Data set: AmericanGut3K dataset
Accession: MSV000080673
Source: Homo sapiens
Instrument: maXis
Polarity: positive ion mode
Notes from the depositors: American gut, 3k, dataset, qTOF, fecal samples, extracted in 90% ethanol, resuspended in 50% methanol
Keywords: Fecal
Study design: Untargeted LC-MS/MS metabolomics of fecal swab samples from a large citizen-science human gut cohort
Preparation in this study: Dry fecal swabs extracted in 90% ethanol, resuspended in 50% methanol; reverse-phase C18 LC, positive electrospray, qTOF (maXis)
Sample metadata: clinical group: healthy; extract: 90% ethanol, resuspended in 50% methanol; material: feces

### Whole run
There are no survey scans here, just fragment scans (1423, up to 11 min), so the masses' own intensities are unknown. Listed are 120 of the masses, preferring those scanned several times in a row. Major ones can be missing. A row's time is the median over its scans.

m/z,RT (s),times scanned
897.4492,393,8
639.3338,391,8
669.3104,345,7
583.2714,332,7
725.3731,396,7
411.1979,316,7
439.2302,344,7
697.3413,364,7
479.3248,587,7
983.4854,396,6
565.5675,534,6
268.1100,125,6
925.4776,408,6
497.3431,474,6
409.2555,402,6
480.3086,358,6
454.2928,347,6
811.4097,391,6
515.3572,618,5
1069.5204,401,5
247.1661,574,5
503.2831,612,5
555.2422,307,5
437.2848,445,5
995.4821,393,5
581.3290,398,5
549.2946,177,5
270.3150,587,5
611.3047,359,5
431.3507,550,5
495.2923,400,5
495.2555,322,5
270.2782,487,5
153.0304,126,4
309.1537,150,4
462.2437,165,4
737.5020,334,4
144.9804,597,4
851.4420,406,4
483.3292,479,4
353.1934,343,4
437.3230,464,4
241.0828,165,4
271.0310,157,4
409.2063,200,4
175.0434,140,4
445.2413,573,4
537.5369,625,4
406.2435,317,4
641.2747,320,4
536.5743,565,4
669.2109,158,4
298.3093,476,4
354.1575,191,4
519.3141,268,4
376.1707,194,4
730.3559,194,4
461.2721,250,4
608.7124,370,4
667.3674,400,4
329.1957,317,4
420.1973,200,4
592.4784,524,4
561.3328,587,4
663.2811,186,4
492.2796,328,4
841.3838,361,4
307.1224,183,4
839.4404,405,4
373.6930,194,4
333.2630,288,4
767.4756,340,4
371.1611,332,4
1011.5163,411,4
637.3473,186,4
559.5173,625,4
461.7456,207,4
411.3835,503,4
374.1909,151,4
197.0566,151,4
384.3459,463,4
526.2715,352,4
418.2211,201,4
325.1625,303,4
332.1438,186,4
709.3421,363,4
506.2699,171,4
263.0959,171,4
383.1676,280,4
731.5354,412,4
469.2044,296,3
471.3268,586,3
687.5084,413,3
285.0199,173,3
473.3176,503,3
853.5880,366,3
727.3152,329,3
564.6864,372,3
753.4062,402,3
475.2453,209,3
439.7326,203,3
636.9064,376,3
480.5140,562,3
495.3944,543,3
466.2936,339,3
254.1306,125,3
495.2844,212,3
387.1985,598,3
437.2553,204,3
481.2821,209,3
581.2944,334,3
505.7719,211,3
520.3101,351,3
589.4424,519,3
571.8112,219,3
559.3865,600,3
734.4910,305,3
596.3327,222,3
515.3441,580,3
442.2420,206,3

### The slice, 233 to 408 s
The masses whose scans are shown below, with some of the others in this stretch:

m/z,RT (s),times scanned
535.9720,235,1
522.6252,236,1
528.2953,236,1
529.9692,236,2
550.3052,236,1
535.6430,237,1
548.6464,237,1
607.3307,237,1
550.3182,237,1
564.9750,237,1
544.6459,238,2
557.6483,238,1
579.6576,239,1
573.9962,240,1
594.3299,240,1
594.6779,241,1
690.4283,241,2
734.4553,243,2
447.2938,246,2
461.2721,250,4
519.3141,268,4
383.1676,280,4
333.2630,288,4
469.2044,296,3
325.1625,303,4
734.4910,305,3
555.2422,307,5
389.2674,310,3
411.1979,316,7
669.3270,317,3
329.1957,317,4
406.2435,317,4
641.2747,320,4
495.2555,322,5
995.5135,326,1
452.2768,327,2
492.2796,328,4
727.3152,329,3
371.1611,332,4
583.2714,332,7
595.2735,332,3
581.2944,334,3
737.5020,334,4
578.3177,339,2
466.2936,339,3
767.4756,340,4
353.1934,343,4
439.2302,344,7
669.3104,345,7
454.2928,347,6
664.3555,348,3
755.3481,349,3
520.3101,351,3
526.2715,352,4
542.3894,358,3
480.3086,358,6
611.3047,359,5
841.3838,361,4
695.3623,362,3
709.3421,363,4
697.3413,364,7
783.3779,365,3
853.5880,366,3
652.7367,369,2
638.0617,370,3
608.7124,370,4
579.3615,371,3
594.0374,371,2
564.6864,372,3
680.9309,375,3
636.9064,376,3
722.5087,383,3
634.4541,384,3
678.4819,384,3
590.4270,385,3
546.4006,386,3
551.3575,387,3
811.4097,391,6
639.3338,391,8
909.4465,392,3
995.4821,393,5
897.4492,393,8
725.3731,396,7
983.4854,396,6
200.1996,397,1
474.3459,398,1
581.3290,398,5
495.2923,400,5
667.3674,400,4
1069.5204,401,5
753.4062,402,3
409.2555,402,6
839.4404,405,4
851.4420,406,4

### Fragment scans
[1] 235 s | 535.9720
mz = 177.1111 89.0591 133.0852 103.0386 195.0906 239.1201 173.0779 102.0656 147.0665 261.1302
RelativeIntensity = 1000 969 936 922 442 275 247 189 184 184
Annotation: Small ions: 103.0386 C4H7O3+, 102.0656 C3H8N3O+, 89.0591 C4H9O2+. Possible markers: 89.0591 (polyethylene glycol unit). No formula scored well. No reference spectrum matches.

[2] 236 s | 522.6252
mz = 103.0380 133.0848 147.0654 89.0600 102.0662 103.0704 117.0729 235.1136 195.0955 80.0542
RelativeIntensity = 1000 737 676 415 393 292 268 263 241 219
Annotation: Small ions: 103.0380 C4H7O3+, 89.0600 C4H9O2+. Possible markers: 89.0600 (polyethylene glycol unit). No formula scored well. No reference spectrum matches.

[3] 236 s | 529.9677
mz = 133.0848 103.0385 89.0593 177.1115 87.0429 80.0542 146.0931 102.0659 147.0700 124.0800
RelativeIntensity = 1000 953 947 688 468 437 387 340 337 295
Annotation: Small ions: 103.0385 C4H7O3+, 89.0593 C4H9O2+, 87.0429 C4H7O2+. Possible markers: 89.0593 (polyethylene glycol unit). No formula scored well. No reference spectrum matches.

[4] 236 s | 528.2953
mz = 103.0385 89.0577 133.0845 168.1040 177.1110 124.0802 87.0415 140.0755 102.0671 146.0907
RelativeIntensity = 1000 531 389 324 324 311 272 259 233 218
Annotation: Small ions: 103.0385 C4H7O3+. No formula scored well. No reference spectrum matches.

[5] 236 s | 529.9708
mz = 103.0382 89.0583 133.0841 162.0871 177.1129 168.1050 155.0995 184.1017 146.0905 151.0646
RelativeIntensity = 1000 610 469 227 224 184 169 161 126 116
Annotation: Small ions: 103.0382 C4H7O3+. No formula scored well. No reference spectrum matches.

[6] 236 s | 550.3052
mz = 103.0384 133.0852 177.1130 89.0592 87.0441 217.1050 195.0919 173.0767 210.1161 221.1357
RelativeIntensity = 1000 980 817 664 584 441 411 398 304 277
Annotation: Small ions: 103.0384 C4H7O3+, 89.0592 C4H9O2+, 87.0441 C4H7O2+. Possible markers: 89.0592 (polyethylene glycol unit). No formula scored well. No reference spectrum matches.

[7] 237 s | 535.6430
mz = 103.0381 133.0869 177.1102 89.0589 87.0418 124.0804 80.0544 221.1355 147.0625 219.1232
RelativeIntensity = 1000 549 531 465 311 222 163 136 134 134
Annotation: Small ions: 103.0381 C4H7O3+, 89.0589 C4H9O2+. Possible markers: 89.0589 (polyethylene glycol unit). No formula scored well. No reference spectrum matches.

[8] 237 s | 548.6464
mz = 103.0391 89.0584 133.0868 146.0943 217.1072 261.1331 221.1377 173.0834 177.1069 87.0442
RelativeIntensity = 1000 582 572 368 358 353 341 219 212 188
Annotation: Small ions: 103.0391 C4H7O3+, 87.0442 C4H7O2+. No formula scored well. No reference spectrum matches.

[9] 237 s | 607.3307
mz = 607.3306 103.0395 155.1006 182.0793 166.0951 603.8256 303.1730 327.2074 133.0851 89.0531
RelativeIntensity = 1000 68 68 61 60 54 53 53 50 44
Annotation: The ion is C29H51O13+. A better scan would help confirm this.

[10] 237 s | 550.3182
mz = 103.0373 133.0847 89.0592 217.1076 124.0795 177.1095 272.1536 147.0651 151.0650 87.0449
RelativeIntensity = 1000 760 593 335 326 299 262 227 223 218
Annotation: Small ions: 89.0592 C4H9O2+, 87.0449 C4H7O2+. Possible markers: 89.0592 (polyethylene glycol unit). No formula scored well. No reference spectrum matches.

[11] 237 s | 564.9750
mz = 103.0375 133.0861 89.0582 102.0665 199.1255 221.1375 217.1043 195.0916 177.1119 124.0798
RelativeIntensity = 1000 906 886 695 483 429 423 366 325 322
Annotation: Small ions: 133.0861 C6H13O3+. Possible markers: 133.0861 (polyethylene glycol unit). No formula scored well. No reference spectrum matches.

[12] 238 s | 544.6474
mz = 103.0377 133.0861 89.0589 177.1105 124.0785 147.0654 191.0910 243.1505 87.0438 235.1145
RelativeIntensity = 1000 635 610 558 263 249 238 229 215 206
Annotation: Small ions: 133.0861 C6H13O3+, 89.0589 C4H9O2+, 87.0438 C4H7O2+. Possible markers: 133.0861 (polyethylene glycol unit), 89.0589 (polyethylene glycol unit). No formula scored well. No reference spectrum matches.

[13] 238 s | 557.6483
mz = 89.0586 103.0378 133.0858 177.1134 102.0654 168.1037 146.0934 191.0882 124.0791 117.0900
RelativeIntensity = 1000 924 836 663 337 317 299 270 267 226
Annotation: Small ions: 103.0378 C4H7O3+, 102.0654 C3H8N3O+, 89.0586 C4H9O2+. Possible markers: 89.0586 (polyethylene glycol unit). No formula scored well. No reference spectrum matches.

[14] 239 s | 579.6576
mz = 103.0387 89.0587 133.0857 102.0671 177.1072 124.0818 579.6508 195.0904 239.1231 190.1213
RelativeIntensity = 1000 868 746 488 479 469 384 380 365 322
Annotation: Small ions: 103.0387 C4H7O3+, 89.0587 C4H9O2+. Possible markers: 89.0587 (polyethylene glycol unit). No formula scored well. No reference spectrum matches.

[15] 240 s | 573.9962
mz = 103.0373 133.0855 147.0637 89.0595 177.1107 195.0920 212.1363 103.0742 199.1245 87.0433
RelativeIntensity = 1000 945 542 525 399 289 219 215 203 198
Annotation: Small ions: 89.0595 C4H9O2+, 87.0433 C4H7O2+. Possible markers: 89.0595 (polyethylene glycol unit). No formula scored well. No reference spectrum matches.

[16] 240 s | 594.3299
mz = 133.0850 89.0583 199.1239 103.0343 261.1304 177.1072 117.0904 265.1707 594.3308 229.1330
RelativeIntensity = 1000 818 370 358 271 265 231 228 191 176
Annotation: Ion formula probably C24H52NO15+. This spectrum alone may not be enough to confirm it.

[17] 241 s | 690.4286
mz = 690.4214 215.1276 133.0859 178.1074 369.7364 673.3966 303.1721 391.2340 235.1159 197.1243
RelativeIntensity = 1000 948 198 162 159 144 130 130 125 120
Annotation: Likely formula C31H60O15 ([M+NH4]+, ion C31H64NO15+). A better scan would help confirm this. (p = 0.85).
Ranked candidates for C31H60O15 [M+NH4]+: 16% O=C(O)CCCCCCCC(=O)OCCOCCOCCOCCOCCOCCOCCOCCOCCOCCOCCO (in silico); 84% not listed
Fragment ions: 690.4214 = C31H64NO15+ precursor; 673.3966 = C31H61O15+ loss of NH3; 303.1721 = C22H23O+; 235.1159 = C10H19O6+; 215.1276 = C11H19O4+; 178.1074 = C7H16NO4+; 133.0859 = C6H13O3+

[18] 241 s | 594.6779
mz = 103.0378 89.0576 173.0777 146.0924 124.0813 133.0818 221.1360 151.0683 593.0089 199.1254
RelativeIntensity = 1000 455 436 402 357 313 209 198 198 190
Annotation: Small ions: 103.0378 C4H7O3+. No formula scored well. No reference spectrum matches.

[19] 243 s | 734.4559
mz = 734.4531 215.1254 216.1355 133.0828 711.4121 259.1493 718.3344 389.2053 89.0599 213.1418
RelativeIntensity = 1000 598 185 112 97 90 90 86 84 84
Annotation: The ion is C33H68NO16+. A better scan would help confirm this.

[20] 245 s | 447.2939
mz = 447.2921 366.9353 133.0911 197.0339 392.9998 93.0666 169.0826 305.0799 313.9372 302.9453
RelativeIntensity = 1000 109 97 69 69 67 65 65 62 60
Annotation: Ion formula probably C21H44NaO8+. Another ion of the same compound would help confirm this.

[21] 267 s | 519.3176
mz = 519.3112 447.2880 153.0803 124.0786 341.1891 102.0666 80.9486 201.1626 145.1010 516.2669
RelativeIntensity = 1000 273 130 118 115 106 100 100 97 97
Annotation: Small ions: 145.1010 C11H13+. No formula scored well. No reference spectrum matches.

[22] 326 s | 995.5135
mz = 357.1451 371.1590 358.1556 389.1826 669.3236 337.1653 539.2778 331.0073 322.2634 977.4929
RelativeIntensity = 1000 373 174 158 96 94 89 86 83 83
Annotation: Ion formula probably C54H71N6O12+. (p = 0.63)

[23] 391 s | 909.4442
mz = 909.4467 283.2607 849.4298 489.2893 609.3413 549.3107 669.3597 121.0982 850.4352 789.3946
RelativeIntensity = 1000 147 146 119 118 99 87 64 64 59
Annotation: Ion formula probably C44H70NaO18+. (p = 0.81).
Fragment ions: 909.4467 = C44H70NaO18+ precursor; 849.4298 = C44H65O16+; 669.3597 = C36H54NaO10+; 549.3107 = C23H49O14+; 489.2893 = C21H45O12+

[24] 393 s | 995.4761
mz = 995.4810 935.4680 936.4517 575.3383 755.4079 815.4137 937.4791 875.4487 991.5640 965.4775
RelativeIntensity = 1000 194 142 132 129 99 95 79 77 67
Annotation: Ion formula probably C48H76NaO20+. A better scan would help confirm this.

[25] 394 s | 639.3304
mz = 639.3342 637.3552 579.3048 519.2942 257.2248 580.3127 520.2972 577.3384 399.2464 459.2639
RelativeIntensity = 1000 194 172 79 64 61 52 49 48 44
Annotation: Ion formula probably C31H52NaO12+. A better scan would help confirm this.

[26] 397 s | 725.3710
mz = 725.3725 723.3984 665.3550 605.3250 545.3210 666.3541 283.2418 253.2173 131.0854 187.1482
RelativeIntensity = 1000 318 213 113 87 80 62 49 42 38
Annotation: Ion formula probably C35H58NaO14+. A better scan would help confirm this. (p = 0.80).
Fragment ions: 725.3725 = C35H58NaO14+ precursor; 666.3541 = C33H55NaO12+•; 665.3550 = C35H53O12+; 605.3250 = C31H50NaO10+; 283.2418 = C21H31+; 253.2173 = C16H29O2+; 187.1482 = C14H19+; 131.0854 = C10H11+

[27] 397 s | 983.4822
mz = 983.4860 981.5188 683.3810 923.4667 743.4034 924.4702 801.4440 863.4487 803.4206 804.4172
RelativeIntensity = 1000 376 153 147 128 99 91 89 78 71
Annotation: Ion formula probably C47H76NaO20+. (p = 0.66).
Fragment ions: 983.4860 = C47H76NaO20+ precursor; 923.4667 = C47H71O18+; 804.4172 = C39H64O17+•

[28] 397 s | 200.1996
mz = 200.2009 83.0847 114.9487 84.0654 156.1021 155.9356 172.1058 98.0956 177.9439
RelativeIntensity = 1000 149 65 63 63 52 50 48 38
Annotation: Ion formula probably C12H26NO+. A better scan would help confirm this.

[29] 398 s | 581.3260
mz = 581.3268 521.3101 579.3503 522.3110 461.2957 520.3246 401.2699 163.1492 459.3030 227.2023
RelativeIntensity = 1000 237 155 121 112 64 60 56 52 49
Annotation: No formula scored well. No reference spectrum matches.

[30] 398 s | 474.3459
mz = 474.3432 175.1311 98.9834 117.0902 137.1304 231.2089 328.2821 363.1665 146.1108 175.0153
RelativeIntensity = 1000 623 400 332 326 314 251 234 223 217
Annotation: No formula scored well. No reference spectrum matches.

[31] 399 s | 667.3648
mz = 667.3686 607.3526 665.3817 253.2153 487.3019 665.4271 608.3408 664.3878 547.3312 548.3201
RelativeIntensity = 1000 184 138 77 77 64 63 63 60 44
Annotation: Mass differences fit C6H12O6 to 487.3019. No formula scored well. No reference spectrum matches.

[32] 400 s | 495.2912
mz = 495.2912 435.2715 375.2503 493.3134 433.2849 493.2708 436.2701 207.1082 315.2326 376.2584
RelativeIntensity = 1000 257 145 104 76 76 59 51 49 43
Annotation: Ion formula probably C25H44NaO8+. A better scan would help confirm this.

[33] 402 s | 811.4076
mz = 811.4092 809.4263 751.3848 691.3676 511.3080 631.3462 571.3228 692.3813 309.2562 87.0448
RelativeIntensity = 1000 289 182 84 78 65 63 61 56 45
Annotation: Ion formula probably C39H64NaO16+. A better scan would help confirm this. (p = 0.81).
Fragment ions: 811.4092 = C39H64NaO16+ precursor; 751.3848 = C37H60NaO14+ loss of C2H4O2; 631.3462 = C33H52NaO10+; 571.3228 = C31H48NaO8+; 511.3080 = C24H47O11+; 87.0448 = C4H7O2+

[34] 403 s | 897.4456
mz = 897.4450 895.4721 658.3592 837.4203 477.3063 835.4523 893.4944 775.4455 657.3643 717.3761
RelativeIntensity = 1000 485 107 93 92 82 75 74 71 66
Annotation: Ion formula probably C43H70NaO18+. A better scan would help confirm this.

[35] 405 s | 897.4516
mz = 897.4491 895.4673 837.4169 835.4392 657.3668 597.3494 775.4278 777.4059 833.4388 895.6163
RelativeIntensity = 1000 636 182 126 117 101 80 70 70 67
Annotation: Ion formula probably C43H70NaO18+. A better scan would help confirm this.

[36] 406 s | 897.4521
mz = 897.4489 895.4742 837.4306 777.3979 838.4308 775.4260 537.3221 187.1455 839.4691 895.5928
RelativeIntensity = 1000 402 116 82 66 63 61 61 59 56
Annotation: Mass differences fit C2H4O2 to 837.4306. No formula scored well. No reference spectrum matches.

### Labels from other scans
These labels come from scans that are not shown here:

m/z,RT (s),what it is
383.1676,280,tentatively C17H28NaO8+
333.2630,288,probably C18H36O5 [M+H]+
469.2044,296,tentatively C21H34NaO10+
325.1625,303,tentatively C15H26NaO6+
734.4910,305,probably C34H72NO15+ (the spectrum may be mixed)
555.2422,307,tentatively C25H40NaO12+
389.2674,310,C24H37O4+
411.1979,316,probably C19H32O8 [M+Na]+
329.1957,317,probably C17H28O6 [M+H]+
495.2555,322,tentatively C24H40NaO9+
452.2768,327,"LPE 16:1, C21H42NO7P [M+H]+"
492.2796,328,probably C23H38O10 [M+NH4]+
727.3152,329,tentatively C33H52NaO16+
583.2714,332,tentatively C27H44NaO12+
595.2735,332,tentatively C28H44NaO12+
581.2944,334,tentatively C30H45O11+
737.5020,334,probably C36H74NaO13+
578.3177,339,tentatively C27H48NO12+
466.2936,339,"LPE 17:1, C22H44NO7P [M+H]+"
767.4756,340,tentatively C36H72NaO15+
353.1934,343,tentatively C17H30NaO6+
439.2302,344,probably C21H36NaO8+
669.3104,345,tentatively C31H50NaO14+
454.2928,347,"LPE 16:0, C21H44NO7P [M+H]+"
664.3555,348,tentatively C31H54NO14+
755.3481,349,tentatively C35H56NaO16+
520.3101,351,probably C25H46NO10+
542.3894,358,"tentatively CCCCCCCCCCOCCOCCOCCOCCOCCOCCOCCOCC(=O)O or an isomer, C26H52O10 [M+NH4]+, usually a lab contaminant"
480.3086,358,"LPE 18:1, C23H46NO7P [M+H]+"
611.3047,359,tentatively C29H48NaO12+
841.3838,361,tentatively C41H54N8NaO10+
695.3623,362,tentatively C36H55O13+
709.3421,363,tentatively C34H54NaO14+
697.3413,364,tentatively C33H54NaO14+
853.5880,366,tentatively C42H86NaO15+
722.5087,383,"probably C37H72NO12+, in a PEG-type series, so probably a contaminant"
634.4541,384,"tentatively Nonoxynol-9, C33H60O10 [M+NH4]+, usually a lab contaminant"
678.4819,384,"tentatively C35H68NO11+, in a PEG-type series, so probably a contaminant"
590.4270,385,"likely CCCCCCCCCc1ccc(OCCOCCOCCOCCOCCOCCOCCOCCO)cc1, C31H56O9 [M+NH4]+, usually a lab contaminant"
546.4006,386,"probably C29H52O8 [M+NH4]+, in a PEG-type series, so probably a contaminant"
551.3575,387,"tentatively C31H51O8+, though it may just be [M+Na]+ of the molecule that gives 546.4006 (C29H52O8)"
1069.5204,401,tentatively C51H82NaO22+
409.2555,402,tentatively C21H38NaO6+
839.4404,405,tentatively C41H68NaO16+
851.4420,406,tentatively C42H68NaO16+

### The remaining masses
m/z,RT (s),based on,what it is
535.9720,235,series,"likely a PEG-type polymer or detergent, one of a series with steps of C2H4O"
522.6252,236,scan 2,unknown
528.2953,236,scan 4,unknown
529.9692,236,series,"likely a PEG-type polymer or detergent, one of a series with steps of C2H4O"
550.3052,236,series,"likely a PEG-type polymer or detergent, one of a series with steps of C2H4O"
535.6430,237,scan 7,unknown
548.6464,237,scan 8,unknown
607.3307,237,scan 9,probably C29H51O13+
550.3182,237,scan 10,unknown
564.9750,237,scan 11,unknown
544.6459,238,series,"likely a PEG-type polymer or detergent, one of a series with steps of C2H4O"
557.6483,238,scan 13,unknown
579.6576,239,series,"likely a PEG-type polymer or detergent, one of a series with steps of C2H4O"
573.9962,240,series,"likely a PEG-type polymer or detergent, one of a series with steps of C2H4O"
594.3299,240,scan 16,"tentatively C24H52NO15+, in a PEG-type series, so probably a contaminant"
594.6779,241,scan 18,unknown
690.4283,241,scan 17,probably C31H60O15 [M+NH4]+
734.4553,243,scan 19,probably C33H68NO16+
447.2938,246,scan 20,tentatively C21H44NaO8+
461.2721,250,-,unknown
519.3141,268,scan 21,unknown
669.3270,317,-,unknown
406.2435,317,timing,probably [M+NH4]+ of the molecule that gives 411.1979 (C19H32O8)
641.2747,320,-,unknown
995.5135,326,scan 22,tentatively C54H71N6O12+
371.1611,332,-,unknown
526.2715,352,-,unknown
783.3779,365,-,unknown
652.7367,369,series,"likely a PEG-type polymer or detergent, one of a series with steps of C2H4O"
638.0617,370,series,"likely a PEG-type polymer or detergent, one of a series with steps of C2H4O"
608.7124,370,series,"likely a PEG-type polymer or detergent, one of a series with steps of C2H4O"
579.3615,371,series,"likely a PEG-type polymer or detergent, one of a series with steps of C2H4O"
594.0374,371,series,"likely a PEG-type polymer or detergent, one of a series with steps of C2H4O"
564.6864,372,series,"likely a PEG-type polymer or detergent, one of a series with steps of C2H4O"
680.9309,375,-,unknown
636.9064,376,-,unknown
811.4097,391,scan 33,tentatively C39H64NaO16+
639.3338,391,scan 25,tentatively C31H52NaO12+
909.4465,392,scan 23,tentatively C44H70NaO18+
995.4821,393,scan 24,tentatively C48H76NaO20+
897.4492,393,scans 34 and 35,tentatively C43H70NaO18+
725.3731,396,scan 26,tentatively C35H58NaO14+
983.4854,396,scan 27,tentatively C47H76NaO20+
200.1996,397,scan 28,tentatively C12H26NO+
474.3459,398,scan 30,unknown
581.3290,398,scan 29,unknown
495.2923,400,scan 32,tentatively C25H44NaO8+
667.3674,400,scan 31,unknown
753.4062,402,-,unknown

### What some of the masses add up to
- At 316 s, 2 masses probably come from one molecule, C19H32O8: 411.1979 [M+Na]+ and 406.2435 [M+NH4]+.